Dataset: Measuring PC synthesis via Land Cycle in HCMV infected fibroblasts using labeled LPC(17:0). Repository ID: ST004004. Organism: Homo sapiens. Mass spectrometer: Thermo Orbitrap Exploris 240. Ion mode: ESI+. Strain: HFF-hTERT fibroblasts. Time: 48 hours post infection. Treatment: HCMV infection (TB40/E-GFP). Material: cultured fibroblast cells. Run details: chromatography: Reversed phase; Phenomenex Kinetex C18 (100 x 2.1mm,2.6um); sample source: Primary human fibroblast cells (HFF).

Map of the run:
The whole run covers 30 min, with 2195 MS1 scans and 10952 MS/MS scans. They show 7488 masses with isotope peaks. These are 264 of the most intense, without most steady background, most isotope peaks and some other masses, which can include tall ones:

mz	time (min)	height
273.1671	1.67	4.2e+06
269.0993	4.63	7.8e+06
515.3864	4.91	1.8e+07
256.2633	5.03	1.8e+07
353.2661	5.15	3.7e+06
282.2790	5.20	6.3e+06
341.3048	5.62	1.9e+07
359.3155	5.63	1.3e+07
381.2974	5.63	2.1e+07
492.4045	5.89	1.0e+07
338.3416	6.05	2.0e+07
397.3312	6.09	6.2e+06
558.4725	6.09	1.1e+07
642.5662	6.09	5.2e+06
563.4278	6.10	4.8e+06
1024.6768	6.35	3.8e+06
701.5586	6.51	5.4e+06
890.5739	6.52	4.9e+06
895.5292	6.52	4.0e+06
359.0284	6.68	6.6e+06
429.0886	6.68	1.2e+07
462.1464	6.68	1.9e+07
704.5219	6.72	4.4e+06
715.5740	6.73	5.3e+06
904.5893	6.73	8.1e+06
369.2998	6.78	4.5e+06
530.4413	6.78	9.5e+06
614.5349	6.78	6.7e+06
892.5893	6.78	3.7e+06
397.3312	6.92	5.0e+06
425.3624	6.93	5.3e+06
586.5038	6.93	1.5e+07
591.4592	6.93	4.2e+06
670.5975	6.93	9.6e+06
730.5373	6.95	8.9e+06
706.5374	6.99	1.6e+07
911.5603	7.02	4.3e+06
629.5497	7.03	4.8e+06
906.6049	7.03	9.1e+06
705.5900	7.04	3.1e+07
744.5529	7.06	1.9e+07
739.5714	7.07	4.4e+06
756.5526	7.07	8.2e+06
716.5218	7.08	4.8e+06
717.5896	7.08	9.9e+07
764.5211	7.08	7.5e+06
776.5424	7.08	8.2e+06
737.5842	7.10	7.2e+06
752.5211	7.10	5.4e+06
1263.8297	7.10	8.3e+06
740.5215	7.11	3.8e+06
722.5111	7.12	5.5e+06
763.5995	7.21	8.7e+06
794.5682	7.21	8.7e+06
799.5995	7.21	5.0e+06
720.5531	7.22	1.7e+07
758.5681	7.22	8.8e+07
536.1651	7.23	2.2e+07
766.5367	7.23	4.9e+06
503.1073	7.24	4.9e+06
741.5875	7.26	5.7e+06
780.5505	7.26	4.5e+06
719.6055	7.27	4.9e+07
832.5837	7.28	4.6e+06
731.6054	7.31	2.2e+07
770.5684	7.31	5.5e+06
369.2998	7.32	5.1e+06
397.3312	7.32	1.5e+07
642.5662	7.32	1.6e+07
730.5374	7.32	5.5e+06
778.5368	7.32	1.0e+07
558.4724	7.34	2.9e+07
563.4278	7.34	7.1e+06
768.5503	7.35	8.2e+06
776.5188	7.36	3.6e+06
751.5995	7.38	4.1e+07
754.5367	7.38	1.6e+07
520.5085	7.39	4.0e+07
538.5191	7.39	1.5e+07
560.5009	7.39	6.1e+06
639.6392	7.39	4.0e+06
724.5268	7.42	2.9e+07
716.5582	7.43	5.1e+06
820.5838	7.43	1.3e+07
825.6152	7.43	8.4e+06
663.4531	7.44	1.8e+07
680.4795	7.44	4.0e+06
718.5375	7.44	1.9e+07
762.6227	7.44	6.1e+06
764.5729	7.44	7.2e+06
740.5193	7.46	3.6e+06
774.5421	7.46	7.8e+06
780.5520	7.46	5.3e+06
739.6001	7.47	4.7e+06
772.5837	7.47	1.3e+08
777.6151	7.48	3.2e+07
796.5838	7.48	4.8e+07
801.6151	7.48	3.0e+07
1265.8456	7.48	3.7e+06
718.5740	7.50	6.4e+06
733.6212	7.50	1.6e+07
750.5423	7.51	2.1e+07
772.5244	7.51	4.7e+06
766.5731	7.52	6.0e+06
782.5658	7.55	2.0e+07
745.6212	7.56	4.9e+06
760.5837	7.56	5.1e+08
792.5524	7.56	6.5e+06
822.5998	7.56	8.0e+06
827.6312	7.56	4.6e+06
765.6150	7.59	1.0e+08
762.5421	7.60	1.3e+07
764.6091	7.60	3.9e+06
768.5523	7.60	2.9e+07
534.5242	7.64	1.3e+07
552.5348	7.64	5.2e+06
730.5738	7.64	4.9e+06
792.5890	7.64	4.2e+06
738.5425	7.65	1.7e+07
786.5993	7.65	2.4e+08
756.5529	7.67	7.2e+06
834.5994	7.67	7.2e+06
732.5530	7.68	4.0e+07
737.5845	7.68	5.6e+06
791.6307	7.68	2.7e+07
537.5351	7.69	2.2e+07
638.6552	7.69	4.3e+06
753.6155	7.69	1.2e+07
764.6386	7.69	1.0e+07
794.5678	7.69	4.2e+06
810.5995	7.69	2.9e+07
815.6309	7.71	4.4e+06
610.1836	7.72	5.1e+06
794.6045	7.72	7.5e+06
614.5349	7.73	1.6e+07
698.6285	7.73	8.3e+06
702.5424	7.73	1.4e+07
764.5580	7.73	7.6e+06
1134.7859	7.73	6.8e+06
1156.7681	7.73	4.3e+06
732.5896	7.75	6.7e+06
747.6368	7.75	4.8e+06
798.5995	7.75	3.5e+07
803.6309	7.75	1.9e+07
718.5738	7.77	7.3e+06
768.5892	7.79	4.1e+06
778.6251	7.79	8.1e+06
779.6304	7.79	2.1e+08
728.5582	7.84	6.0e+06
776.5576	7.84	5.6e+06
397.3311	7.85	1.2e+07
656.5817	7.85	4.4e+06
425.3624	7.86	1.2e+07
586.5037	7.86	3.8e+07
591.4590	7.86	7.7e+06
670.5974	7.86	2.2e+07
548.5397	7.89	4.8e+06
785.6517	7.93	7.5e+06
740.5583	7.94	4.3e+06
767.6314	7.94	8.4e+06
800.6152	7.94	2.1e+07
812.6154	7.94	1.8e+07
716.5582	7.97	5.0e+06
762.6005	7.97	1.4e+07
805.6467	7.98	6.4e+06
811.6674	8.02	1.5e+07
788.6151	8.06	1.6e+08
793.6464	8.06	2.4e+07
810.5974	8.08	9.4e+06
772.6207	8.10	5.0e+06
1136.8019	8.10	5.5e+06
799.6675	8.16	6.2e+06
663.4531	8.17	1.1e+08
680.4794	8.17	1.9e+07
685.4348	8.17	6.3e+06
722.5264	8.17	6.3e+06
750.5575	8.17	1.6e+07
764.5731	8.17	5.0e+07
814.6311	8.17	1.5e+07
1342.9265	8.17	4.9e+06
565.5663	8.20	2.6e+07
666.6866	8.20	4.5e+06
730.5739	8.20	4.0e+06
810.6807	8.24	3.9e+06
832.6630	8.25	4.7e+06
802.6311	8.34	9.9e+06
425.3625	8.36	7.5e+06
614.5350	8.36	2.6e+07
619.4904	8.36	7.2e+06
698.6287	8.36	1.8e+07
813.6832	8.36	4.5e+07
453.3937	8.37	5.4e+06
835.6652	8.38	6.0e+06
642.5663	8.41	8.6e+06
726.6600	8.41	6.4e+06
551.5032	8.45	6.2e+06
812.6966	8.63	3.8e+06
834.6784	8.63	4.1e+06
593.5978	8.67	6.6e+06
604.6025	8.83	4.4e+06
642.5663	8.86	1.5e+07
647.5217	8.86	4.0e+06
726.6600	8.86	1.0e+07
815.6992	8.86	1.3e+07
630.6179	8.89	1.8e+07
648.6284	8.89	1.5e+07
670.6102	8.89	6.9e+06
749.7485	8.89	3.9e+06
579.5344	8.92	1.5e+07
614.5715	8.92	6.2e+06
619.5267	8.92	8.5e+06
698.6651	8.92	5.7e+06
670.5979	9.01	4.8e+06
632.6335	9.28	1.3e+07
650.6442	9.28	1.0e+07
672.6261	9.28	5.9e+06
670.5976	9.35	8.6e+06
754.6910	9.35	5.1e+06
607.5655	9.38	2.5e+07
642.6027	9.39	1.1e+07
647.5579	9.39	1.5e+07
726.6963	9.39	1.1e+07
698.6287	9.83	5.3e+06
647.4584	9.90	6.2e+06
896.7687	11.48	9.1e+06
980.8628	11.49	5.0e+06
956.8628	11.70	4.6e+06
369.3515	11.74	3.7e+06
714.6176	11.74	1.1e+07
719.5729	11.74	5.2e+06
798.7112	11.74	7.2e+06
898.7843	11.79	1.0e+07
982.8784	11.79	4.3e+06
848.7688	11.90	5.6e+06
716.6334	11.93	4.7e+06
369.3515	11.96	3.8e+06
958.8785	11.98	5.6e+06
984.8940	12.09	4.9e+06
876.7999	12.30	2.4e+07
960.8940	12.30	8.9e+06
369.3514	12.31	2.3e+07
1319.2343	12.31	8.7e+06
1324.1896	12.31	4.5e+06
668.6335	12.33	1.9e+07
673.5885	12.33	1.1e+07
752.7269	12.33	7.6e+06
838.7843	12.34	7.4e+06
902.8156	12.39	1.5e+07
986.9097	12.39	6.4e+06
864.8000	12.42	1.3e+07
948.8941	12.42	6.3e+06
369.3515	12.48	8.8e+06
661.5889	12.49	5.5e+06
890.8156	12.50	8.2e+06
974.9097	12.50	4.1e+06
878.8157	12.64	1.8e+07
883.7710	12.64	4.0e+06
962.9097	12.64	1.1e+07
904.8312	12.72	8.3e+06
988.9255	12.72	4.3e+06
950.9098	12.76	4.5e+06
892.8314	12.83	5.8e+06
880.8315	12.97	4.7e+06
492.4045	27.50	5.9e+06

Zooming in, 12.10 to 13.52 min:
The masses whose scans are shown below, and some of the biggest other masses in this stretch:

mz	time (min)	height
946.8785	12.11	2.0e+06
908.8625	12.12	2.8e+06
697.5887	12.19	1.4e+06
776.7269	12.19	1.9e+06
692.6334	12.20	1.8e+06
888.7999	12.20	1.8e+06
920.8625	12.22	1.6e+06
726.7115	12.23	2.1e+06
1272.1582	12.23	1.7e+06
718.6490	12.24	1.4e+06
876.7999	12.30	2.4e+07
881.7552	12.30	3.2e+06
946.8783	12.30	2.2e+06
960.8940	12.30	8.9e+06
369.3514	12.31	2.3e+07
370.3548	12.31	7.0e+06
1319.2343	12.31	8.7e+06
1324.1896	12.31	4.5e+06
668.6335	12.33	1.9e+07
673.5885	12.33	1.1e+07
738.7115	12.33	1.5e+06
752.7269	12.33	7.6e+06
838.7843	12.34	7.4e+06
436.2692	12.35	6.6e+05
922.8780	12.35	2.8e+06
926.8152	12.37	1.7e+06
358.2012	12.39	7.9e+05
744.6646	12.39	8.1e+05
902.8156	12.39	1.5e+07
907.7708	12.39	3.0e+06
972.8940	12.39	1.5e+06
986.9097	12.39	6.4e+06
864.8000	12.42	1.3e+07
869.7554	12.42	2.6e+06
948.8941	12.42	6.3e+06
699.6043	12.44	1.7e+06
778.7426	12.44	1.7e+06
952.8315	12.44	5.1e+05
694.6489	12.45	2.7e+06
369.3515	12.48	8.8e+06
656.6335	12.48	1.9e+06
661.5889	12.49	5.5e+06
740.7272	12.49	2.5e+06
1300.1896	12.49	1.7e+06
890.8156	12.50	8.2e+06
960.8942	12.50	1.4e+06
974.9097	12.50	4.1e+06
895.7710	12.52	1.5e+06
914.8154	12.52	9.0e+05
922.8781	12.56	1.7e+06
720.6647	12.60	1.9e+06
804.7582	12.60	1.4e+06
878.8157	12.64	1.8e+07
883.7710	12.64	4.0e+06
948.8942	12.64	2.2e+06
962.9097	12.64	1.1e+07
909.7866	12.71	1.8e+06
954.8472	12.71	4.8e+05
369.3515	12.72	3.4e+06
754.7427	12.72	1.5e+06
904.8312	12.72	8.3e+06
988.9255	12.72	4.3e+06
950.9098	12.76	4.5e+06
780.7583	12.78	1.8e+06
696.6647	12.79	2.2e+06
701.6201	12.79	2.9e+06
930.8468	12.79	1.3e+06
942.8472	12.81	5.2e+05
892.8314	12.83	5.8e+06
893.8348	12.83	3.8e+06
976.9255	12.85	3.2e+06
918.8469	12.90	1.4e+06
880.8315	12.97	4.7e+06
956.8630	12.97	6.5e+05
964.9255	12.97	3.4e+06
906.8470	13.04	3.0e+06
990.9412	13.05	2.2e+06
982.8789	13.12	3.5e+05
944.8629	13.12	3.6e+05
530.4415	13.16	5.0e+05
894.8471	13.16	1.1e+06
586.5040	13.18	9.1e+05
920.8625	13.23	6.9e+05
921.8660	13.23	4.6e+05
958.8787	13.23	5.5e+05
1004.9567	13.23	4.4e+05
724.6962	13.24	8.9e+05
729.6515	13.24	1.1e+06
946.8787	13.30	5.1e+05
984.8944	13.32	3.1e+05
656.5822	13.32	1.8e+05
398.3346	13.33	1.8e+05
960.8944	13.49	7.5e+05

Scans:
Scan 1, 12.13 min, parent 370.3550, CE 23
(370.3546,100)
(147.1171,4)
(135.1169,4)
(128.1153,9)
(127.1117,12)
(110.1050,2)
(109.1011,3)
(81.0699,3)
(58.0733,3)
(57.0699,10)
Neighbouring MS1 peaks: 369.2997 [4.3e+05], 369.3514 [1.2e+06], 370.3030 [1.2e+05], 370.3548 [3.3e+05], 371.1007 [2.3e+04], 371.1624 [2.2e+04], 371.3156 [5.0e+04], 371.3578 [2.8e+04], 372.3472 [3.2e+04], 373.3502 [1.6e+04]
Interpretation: Ion formula probably C27H45+. The selected precursor is its M+1 isotope peak.

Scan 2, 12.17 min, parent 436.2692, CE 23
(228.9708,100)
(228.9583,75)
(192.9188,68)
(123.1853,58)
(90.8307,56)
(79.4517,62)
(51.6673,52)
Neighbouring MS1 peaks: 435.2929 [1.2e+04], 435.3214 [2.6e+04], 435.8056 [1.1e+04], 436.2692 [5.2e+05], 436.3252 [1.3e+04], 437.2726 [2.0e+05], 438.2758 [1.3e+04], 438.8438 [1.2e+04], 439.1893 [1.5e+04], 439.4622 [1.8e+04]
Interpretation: Ion formula probably C24H38NO6+. This scan alone may not settle the call. Some main peaks are unassigned, so the spectrum may be mixed.

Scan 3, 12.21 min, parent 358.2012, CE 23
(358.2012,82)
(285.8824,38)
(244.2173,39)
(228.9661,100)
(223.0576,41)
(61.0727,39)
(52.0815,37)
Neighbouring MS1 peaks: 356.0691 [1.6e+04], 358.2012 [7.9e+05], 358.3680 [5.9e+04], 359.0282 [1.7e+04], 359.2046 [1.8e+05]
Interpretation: Ion formula C21H28NO4+; adduct and structure open. This scan alone may not settle the call.

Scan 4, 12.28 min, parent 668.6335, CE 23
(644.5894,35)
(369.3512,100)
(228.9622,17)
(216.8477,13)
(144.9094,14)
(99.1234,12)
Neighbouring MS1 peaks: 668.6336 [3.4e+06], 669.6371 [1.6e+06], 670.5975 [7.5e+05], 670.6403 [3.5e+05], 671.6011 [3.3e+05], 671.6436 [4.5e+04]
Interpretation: Fragments are those of a cholesteryl ester. Mass fits CE 18:1, C45H78O2, as [M+NH4]+.

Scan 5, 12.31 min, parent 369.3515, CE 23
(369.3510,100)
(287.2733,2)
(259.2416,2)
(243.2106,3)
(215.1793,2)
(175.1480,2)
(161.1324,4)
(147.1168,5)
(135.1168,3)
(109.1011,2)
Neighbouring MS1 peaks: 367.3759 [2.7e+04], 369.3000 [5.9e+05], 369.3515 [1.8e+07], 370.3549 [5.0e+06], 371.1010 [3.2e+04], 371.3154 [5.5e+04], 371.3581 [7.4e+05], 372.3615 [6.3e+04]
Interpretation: Elutes with scan 4, which has this ion among its fragments, so it may be a piece formed before the scan. Going by this scan only: Ion formula C27H45+; adduct and structure open. Likely class: Steroids and steroid derivatives. May be an in-source fragment.

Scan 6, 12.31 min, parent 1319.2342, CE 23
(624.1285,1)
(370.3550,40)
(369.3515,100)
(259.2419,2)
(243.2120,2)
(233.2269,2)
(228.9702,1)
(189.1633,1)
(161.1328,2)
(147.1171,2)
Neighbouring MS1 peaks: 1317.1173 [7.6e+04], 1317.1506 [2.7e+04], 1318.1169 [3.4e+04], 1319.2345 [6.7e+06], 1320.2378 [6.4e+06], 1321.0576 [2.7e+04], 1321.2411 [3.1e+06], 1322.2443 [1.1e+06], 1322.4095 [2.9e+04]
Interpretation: Appears at about the same time as scan 4, and the two masses fit one molecule, C45H78O2, as [M+NH4]+ there and [2M+NH4]+ here. Lipid CE 18:1 (C45H78O2, [2M+NH4]+); chains and positions are not fixed. Another ion of the same compound would help confirm this.

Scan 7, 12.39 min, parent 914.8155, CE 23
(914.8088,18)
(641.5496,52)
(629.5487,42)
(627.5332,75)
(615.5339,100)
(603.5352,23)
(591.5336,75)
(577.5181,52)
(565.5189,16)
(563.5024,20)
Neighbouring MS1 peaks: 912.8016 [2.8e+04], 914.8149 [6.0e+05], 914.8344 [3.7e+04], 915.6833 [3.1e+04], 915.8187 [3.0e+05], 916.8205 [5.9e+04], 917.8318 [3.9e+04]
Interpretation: Peaks explained: 627.5332 C41H71O4+, 615.5339 C40H71O4+. [M+NH4]+ of TG 55:4, C58H104O6 (rule-based lipid annotation).

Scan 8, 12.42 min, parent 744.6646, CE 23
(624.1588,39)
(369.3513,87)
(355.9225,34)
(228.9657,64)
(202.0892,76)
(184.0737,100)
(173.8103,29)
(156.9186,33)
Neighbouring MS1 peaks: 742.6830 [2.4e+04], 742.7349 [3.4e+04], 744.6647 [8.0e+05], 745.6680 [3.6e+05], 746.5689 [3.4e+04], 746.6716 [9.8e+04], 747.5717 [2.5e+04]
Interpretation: Level 3: CE 24:5 | C51H82O2 | [M+NH4]+.

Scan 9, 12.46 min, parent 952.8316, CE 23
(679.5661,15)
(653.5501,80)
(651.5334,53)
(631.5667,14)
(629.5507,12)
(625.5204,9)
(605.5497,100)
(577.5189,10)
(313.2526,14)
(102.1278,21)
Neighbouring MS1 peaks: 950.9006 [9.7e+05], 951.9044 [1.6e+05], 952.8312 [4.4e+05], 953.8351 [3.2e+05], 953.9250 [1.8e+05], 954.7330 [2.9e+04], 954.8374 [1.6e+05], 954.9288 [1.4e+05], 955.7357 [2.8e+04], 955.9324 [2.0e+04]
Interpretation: Peaks explained: 653.5501 C43H73O4+, 605.5497 C39H73O4+. Ion formula C61H110NO6+; adduct and structure open.

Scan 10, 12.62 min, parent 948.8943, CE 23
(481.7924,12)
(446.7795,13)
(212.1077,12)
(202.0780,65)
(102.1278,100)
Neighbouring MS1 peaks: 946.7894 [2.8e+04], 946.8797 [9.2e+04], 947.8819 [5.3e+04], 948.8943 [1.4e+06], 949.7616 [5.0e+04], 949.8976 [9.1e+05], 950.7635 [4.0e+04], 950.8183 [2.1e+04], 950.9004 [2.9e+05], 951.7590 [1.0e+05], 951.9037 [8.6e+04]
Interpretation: Ion formula C60H118NO6+; adduct and structure open.

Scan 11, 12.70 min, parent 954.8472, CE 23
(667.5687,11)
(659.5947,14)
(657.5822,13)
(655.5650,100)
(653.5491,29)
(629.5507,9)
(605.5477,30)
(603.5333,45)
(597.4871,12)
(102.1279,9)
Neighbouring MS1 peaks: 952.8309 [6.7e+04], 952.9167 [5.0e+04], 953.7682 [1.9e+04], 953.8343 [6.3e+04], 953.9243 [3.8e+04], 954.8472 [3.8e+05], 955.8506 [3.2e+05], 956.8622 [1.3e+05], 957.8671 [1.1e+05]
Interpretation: [M+NH4]+ of TG 58:5, C61H108O6 (rule-based lipid annotation). Only the total of carbons and double bonds is known.

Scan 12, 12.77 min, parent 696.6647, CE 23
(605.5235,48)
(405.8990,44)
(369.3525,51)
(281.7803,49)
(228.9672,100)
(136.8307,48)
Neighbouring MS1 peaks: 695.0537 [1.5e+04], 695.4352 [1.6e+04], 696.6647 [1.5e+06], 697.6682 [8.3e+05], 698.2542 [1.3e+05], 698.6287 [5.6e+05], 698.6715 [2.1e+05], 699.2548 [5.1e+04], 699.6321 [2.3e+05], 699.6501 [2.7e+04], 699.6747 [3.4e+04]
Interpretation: CE 20:1, C47H82O2, [M+NH4]+; cholesteryl ester by its class-specific fragments.

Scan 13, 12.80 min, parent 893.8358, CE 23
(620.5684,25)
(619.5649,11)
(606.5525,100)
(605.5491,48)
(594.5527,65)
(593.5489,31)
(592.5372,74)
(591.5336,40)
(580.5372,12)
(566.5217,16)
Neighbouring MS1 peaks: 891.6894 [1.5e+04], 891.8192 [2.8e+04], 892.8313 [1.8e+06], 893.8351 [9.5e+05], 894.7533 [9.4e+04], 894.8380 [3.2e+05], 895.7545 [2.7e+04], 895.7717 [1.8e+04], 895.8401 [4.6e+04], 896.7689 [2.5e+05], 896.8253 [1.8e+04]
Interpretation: Ion formula C56H110NO6+; adduct and structure open. The selected precursor is its M+1 isotope peak.

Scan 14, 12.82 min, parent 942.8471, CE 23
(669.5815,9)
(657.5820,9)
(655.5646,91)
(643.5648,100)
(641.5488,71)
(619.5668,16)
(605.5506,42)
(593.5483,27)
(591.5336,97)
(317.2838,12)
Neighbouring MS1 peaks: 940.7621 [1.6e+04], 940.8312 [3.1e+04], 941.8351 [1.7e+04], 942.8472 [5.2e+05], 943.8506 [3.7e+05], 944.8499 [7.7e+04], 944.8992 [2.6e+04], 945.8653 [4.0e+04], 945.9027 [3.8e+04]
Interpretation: Fragments: 655.5646 C43H75O4+, 643.5648 C42H75O4+, 591.5336 C38H71O4+. Lipid: TG 57:4 (C60H108O6, [M+NH4]+).

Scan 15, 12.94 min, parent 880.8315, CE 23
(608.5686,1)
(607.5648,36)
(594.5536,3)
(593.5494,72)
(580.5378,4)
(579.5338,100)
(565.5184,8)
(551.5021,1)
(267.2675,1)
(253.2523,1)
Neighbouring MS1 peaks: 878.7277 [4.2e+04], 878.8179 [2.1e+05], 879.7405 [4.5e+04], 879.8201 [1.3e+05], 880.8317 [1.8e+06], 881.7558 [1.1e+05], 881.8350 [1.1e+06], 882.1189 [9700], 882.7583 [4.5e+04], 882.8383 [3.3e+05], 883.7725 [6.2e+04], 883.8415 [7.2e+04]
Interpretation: Assigned ions: 607.5648 C39H75O4+, 593.5494 C38H73O4+, 579.5338 C37H71O4+, 565.5184 C36H69O4+. triacylglycerol; TG 52:0; C55H106O6; [M+NH4]+.

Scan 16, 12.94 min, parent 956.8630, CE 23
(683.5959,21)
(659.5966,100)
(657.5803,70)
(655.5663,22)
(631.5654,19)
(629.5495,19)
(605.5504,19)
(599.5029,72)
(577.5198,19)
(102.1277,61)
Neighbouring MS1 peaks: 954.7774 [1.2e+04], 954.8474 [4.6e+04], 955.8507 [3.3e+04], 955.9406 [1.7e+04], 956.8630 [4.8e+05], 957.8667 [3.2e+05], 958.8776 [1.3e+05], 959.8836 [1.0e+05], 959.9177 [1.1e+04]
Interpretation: Ion formula C61H114NO6+; adduct and structure open.

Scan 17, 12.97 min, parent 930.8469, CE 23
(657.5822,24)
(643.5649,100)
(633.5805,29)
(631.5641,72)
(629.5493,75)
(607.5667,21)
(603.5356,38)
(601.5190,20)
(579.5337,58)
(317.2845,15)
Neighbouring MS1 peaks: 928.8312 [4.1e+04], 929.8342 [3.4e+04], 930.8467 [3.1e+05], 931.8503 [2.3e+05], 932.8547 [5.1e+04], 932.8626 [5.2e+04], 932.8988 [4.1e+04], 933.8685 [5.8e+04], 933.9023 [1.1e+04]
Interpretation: Ion formula C59H112NO6+; adduct and structure open.

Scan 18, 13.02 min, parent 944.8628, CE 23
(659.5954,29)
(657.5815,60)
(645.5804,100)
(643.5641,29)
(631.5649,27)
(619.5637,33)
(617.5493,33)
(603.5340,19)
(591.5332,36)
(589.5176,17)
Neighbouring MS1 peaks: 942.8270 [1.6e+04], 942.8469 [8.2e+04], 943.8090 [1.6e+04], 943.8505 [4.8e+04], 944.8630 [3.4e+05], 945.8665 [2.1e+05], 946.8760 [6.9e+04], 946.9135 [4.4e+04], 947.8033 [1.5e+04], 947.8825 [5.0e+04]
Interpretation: Level 3: TG 57:3 | C60H110O6 | [M+NH4]+.

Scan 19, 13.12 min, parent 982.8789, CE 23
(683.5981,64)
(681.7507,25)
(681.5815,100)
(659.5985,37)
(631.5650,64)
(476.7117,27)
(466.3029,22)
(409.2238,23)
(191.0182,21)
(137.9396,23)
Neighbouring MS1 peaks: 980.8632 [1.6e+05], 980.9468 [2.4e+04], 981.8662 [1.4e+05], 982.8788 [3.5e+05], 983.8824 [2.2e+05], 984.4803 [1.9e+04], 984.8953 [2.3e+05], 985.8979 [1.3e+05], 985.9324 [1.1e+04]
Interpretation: Likely formula C63H112O6 ([M+NH4]+, ion C63H116NO6+). Likely class: Glycerolipids.

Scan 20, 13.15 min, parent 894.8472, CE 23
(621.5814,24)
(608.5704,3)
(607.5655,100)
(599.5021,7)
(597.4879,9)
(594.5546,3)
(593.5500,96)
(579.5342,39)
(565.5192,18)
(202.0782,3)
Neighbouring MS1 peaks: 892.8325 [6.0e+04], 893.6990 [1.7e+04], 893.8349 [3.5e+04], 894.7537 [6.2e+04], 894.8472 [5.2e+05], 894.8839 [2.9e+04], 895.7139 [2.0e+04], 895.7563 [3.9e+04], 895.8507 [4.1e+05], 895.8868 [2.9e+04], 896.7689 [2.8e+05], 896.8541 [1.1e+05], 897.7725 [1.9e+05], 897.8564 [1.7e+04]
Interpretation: Assigned product ions: 607.5655 C39H75O4+, 593.5500 C38H73O4+. Level 3: TG 53:0 | C56H108O6 | [M+NH4]+.

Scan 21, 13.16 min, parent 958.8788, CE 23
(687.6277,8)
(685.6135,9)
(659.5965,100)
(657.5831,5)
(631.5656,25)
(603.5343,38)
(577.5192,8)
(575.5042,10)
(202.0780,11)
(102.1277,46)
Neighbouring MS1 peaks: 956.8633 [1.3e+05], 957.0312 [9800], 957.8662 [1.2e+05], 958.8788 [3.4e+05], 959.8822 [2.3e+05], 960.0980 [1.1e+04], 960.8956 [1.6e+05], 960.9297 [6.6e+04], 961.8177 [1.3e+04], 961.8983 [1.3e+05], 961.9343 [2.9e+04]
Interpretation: Fragment formulas: 659.5965 C43H79O4+, 631.5656 C41H75O4+, 603.5343 C39H71O4+. Ion formula C61H116NO6+; adduct and structure open. Likely class: Glycerolipids.

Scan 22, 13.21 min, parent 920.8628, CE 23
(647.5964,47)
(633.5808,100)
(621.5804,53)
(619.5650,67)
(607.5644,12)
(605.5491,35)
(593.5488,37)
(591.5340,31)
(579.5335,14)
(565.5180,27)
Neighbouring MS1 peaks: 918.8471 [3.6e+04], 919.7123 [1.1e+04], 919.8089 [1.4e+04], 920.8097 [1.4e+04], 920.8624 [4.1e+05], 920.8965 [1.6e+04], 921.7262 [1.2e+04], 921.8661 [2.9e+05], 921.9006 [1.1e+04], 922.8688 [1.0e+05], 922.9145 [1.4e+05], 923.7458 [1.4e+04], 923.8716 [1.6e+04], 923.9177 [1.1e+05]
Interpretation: Lipid: TG 55:1 (C58H110O6, [M+NH4]+).

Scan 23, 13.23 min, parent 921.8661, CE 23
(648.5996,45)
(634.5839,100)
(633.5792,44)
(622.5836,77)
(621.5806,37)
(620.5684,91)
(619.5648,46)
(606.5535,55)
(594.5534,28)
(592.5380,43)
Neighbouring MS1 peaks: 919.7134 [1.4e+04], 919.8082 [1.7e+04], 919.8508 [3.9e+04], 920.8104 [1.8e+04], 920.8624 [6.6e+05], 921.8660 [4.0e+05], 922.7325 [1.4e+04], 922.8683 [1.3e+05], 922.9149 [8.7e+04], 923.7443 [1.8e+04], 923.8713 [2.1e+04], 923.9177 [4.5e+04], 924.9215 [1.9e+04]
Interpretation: Ion formula C58H114NO6+; adduct and structure open. The selected precursor is its M+1 isotope peak.

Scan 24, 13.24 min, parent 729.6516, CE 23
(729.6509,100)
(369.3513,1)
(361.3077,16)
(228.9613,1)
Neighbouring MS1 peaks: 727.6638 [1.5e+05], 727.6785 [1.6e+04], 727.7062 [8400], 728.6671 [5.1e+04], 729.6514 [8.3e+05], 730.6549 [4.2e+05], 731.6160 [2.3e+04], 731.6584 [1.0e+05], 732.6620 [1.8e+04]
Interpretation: Tentatively the lipid CE 22:1 (C49H86O2, [M+Na]+). This scan alone may not settle the call.

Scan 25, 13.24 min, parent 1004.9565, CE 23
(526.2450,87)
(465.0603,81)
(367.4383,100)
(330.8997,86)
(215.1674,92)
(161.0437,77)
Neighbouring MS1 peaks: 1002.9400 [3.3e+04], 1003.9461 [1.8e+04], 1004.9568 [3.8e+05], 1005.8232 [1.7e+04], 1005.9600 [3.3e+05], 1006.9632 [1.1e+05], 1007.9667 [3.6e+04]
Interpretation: Ion formula probably C64H126NO6+. This scan alone may not settle the call. Some main peaks are unassigned, so the spectrum may be mixed.

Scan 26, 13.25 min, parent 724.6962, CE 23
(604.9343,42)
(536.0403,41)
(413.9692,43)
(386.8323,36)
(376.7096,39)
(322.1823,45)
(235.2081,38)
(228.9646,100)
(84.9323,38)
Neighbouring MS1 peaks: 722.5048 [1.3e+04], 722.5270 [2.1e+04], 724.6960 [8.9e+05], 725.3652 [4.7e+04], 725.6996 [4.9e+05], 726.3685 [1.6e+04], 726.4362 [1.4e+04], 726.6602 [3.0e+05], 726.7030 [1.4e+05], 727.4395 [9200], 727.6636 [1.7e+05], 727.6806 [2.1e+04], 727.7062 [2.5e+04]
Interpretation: Appears at about the same time as scan 24, and together they fit one molecule, C49H86O2, as [M+Na]+ there and [M+NH4]+ here. So this ion is probably C49H90NO2+.

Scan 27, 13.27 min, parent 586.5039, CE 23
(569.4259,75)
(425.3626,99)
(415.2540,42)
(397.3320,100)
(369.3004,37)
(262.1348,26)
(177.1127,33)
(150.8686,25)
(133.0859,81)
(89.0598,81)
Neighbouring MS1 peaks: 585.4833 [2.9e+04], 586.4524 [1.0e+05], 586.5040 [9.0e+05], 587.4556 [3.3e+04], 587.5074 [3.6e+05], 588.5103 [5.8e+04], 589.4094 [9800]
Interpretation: Ion formula probably C34H68NO6+.

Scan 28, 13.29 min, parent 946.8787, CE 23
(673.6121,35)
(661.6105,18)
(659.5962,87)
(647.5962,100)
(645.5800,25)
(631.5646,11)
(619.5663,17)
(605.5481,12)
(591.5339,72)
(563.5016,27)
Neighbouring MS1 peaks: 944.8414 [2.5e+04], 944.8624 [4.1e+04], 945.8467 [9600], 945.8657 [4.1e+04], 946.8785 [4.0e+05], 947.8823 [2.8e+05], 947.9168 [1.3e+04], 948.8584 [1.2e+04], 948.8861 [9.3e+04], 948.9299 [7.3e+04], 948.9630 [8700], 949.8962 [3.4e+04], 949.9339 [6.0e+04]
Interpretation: [M+NH4]+ of TG 57:2, C60H112O6 (rule-based lipid annotation).

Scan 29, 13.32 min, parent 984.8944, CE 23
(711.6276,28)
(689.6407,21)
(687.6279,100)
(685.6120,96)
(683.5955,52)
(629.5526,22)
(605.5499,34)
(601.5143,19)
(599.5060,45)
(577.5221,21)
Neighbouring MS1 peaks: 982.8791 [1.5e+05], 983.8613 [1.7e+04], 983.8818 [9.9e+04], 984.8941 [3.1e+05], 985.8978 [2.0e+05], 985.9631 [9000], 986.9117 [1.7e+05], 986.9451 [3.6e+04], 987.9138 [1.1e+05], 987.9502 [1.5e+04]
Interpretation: [M+NH4]+ of TG 60:4, C63H114O6 (rule-based lipid annotation).

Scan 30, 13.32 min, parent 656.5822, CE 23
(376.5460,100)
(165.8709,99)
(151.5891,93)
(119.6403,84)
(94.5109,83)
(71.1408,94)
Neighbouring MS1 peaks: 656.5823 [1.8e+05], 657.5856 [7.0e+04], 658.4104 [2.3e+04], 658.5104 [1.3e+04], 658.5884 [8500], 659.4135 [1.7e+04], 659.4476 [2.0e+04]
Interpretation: Ion formula probably C39H78NO6+. This scan alone may not settle the call. Some main peaks are unassigned, so the spectrum may be mixed.

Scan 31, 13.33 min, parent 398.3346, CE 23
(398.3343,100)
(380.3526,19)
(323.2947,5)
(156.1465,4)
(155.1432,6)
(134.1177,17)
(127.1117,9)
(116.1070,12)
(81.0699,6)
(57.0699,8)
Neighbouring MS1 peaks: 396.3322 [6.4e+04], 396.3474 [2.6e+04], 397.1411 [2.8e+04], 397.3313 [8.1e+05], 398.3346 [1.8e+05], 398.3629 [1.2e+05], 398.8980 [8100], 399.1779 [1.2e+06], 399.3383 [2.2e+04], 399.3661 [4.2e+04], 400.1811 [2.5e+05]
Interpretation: Ion formula C24H45O4+; adduct and structure open. The selected precursor is its M+1 isotope peak.

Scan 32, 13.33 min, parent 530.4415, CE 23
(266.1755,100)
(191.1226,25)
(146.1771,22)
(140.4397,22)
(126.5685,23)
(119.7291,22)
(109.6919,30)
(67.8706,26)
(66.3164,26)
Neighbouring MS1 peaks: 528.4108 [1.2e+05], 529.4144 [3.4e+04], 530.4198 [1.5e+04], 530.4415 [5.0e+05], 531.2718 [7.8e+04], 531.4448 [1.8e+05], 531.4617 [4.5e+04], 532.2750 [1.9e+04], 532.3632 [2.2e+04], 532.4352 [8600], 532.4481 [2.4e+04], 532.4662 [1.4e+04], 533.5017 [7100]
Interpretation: Ion formula C30H60NO6+; adduct and structure open. This scan alone may not settle the call. Some main peaks are unassigned, so the spectrum may be mixed.

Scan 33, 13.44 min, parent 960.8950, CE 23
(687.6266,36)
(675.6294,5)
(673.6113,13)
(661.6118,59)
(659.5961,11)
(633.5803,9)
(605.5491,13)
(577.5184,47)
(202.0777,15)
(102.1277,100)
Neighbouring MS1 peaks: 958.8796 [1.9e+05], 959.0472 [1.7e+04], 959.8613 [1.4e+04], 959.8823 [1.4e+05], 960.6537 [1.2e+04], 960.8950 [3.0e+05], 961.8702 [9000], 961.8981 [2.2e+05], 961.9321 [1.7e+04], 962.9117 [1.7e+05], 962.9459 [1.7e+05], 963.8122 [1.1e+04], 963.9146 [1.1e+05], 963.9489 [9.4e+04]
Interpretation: Ion formula C61H118NO6+; adduct and structure open.

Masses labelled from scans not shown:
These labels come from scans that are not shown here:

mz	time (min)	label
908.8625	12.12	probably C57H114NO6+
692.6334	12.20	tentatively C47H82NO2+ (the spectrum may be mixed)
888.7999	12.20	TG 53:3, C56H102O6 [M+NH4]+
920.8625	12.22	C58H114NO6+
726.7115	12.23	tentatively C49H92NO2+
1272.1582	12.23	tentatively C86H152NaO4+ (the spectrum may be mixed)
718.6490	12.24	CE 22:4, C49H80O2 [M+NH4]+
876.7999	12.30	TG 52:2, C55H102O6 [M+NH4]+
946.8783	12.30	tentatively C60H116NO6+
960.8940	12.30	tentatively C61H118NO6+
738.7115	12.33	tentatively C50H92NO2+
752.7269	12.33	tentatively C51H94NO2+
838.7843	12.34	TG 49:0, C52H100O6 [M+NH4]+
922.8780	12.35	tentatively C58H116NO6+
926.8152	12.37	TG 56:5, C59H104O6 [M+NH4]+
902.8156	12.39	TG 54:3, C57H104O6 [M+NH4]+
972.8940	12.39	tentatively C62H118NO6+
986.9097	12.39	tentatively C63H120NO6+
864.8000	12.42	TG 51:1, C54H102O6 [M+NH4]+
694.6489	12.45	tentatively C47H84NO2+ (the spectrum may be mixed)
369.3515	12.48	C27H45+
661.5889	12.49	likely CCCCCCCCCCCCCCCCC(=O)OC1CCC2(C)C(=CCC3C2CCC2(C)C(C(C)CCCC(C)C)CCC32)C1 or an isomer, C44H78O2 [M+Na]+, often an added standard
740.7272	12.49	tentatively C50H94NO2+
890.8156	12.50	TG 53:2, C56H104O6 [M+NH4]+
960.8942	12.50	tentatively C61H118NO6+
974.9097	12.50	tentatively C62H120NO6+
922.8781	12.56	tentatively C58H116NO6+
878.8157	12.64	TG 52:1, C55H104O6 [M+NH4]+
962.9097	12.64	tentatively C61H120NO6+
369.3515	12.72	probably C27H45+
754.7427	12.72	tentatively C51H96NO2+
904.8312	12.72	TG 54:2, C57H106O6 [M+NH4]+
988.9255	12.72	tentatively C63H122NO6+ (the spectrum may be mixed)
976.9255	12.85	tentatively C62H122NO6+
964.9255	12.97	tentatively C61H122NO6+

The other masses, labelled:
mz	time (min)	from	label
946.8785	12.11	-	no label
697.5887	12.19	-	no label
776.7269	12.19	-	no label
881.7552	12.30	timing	probably [M+Na]+ of the molecule that gives 876.7999 (TG 52:2)
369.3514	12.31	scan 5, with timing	C27H45+, probably an in-source fragment of the molecule that gives 668.6335 (CE 18:1)
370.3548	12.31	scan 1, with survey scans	probably an isotope peak of 369.3514
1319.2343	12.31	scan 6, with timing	probably [2M+NH4]+ of the molecule that gives 668.6335 (CE 18:1)
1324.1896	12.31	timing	probably [2M+Na]+ of the molecule that gives 668.6335 (CE 18:1)
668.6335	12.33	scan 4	CE 18:1, C45H78O2 [M+NH4]+
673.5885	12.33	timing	probably [M+Na]+ of the molecule that gives 668.6335 (CE 18:1)
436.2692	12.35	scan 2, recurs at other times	tentatively C24H38NO6+ (the spectrum may be mixed) (perhaps background, or a peak's tail)
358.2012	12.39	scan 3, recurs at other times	probably C21H28NO4+ (perhaps background, or a peak's tail)
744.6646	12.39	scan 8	CE 24:5, C51H82O2 [M+NH4]+
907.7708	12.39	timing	probably [M+Na]+ of the molecule that gives 902.8156 (TG 54:3)
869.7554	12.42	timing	probably [M+Na]+ of the molecule that gives 864.8000 (TG 51:1)
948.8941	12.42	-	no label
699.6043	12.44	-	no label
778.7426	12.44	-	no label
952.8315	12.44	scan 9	C61H110NO6+
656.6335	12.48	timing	probably [M+NH4]+ of the molecule that gives 661.5889 (C44H78O2), often an added standard
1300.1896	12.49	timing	probably [2M+Na]+ of the molecule that gives 661.5889 (C44H78O2), often an added standard
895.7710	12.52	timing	probably [M+Na]+ of the molecule that gives 890.8156 (TG 53:2)
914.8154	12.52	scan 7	TG 55:4, C58H104O6 [M+NH4]+
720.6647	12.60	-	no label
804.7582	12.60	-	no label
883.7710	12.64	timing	probably [M+Na]+ of the molecule that gives 878.8157 (TG 52:1)
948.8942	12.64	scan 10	C60H118NO6+
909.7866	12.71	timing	probably [M+Na]+ of the molecule that gives 904.8312 (TG 54:2)
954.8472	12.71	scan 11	TG 58:5, C61H108O6 [M+NH4]+
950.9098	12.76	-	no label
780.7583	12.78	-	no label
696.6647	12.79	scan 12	CE 20:1, C47H82O2 [M+NH4]+
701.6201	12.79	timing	probably [M+Na]+ of the molecule that gives 696.6647 (CE 20:1)
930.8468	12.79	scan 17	C59H112NO6+
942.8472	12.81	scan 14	TG 57:4, C60H108O6 [M+NH4]+
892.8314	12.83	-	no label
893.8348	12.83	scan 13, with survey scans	probably an isotope peak of 892.8314
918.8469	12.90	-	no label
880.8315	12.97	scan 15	TG 52:0, C55H106O6 [M+NH4]+
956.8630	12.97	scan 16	C61H114NO6+
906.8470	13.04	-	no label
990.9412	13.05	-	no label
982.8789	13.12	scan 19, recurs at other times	probably C63H112O6 [M+NH4]+ (perhaps background, or a peak's tail)
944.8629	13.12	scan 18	TG 57:3, C60H110O6 [M+NH4]+
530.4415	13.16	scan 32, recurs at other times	probably C30H60NO6+ (the spectrum may be mixed) (perhaps background, or a peak's tail)
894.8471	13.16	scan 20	TG 53:0, C56H108O6 [M+NH4]+
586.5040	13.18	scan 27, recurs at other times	tentatively C34H68NO6+ (perhaps background, or a peak's tail)
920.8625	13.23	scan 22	TG 55:1, C58H110O6 [M+NH4]+
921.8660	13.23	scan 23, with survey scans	probably an isotope peak of 920.8625
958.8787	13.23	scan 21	C61H116NO6+
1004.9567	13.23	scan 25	tentatively C64H126NO6+ (the spectrum may be mixed)
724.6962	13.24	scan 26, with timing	probably [M+NH4]+ of the molecule that gives 729.6515 (tentatively CE 22:1)
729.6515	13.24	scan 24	tentatively CE 22:1, C49H86O2 [M+Na]+
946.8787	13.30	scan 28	TG 57:2, C60H112O6 [M+NH4]+
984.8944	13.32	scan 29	TG 60:4, C63H114O6 [M+NH4]+
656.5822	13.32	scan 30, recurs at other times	tentatively C39H78NO6+ (the spectrum may be mixed) (perhaps background, or a peak's tail)
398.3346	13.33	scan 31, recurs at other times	perhaps an isotope peak of C24H45O4+ (perhaps background, or a peak's tail)
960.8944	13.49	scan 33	C61H118NO6+

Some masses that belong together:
- At 12.30 min, 2 masses probably come from one molecule, TG 52:2 (C55H102O6): 876.7999 [M+NH4]+ and 881.7552 [M+Na]+.
- At 12.33 min, 5 masses probably come from one molecule, CE 18:1 (C45H78O2): 668.6335 [M+NH4]+, 673.5885 [M+Na]+, 1324.1896 [2M+Na]+, 1319.2343 [2M+NH4]+ and 369.3514 fragment.
- At 12.39 min, 2 masses probably come from one molecule, TG 54:3 (C57H104O6): 902.8156 [M+NH4]+ and 907.7708 [M+Na]+.
- At 12.42 min, 2 masses probably come from one molecule, TG 51:1 (C54H102O6): 864.8000 [M+NH4]+ and 869.7554 [M+Na]+.
- At 12.49 min, 3 masses probably come from one molecule, likely CCCCCCCCCCCCCCCCC(=O)OC1CCC2(C)C(=CCC3C2CCC2(C)C(C(C)CCCC(C)C)CCC32)C1 or an isomer (C44H78O2), often an added standard: 661.5889 [M+Na]+, 656.6335 [M+NH4]+ and 1300.1896 [2M+Na]+.
- At 12.50 min, 2 masses probably come from one molecule, TG 53:2 (C56H104O6): 890.8156 [M+NH4]+ and 895.7710 [M+Na]+.
- At 12.64 min, 2 masses probably come from one molecule, TG 52:1 (C55H104O6): 878.8157 [M+NH4]+ and 883.7710 [M+Na]+.
- At 12.72 min, 2 masses probably come from one molecule, TG 54:2 (C57H106O6): 904.8312 [M+NH4]+ and 909.7866 [M+Na]+.
- At 12.79 min, 2 masses probably come from one molecule, CE 20:1 (C47H82O2): 696.6647 [M+NH4]+ and 701.6201 [M+Na]+.
- At 13.24 min, 2 masses probably come from one molecule, tentatively CE 22:1 (C49H86O2): 729.6515 [M+Na]+ and 724.6962 [M+NH4]+.